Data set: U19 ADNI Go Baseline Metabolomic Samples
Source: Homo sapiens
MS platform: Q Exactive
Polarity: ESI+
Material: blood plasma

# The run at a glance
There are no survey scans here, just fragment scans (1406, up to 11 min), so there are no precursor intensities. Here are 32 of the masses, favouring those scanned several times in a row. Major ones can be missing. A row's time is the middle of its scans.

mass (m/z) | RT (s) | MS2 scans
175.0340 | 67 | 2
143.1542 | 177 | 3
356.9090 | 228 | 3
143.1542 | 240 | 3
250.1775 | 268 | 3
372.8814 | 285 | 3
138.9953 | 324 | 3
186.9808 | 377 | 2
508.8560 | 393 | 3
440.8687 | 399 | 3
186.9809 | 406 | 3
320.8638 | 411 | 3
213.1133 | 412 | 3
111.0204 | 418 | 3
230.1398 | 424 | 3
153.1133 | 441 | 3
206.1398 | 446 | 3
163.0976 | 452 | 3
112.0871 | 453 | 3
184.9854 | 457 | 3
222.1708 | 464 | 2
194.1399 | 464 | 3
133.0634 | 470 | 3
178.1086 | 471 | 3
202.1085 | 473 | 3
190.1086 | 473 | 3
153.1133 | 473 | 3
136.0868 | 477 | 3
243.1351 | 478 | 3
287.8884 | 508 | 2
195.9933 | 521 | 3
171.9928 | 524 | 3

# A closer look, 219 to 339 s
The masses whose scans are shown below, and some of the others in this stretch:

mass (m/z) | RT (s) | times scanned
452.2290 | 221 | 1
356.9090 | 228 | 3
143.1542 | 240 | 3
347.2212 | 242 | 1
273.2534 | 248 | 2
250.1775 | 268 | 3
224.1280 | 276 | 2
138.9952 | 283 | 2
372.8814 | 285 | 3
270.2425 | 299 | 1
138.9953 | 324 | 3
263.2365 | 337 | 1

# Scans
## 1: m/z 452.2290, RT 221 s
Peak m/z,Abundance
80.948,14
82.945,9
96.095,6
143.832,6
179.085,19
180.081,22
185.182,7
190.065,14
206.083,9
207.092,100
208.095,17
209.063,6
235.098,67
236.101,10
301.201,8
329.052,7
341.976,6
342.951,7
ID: Best ion formula, uncertain: C24H30N5O4+. This ion alone may not settle the call. (p = 0.64).
Peak assignments:
m/z 207.092 C14H11N2+
m/z 190.065 C14H8N+
m/z 180.081 C13H10N+
m/z 179.085 C14H11+

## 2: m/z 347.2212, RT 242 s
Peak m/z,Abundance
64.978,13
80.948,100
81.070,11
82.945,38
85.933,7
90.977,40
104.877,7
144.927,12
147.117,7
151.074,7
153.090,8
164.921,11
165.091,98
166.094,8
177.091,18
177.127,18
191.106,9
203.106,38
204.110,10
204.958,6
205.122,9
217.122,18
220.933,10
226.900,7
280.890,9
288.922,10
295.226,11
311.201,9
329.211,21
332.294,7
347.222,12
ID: Ion C21H31O4+, likely [M+H]+ of C21H30O4; structure open.

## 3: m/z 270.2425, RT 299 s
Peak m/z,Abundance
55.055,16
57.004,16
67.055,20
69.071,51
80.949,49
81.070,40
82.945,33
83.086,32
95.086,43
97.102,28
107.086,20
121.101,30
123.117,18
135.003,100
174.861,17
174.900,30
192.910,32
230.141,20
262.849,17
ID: Ion formula C16H32NO2+; adduct and structure open. Much of the strong signal is not assigned to this ion.

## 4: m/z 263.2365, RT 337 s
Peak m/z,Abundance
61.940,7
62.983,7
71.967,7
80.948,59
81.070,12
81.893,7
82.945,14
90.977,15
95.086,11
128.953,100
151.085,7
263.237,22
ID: Reads as inorganic or metal-containing ion. (p = 0.80)

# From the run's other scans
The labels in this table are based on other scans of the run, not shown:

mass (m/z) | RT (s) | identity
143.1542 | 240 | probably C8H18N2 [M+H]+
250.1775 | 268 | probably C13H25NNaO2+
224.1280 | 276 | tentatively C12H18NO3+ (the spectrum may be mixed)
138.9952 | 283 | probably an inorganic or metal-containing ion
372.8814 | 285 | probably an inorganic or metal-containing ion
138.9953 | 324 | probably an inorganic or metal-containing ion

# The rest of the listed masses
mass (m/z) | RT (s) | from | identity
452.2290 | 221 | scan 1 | tentatively C24H30N5O4+
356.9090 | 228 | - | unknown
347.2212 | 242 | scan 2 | probably C21H30O4 [M+H]+
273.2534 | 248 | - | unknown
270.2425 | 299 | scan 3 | probably C16H32NO2+ (the spectrum may be mixed)
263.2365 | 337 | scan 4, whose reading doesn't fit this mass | unknown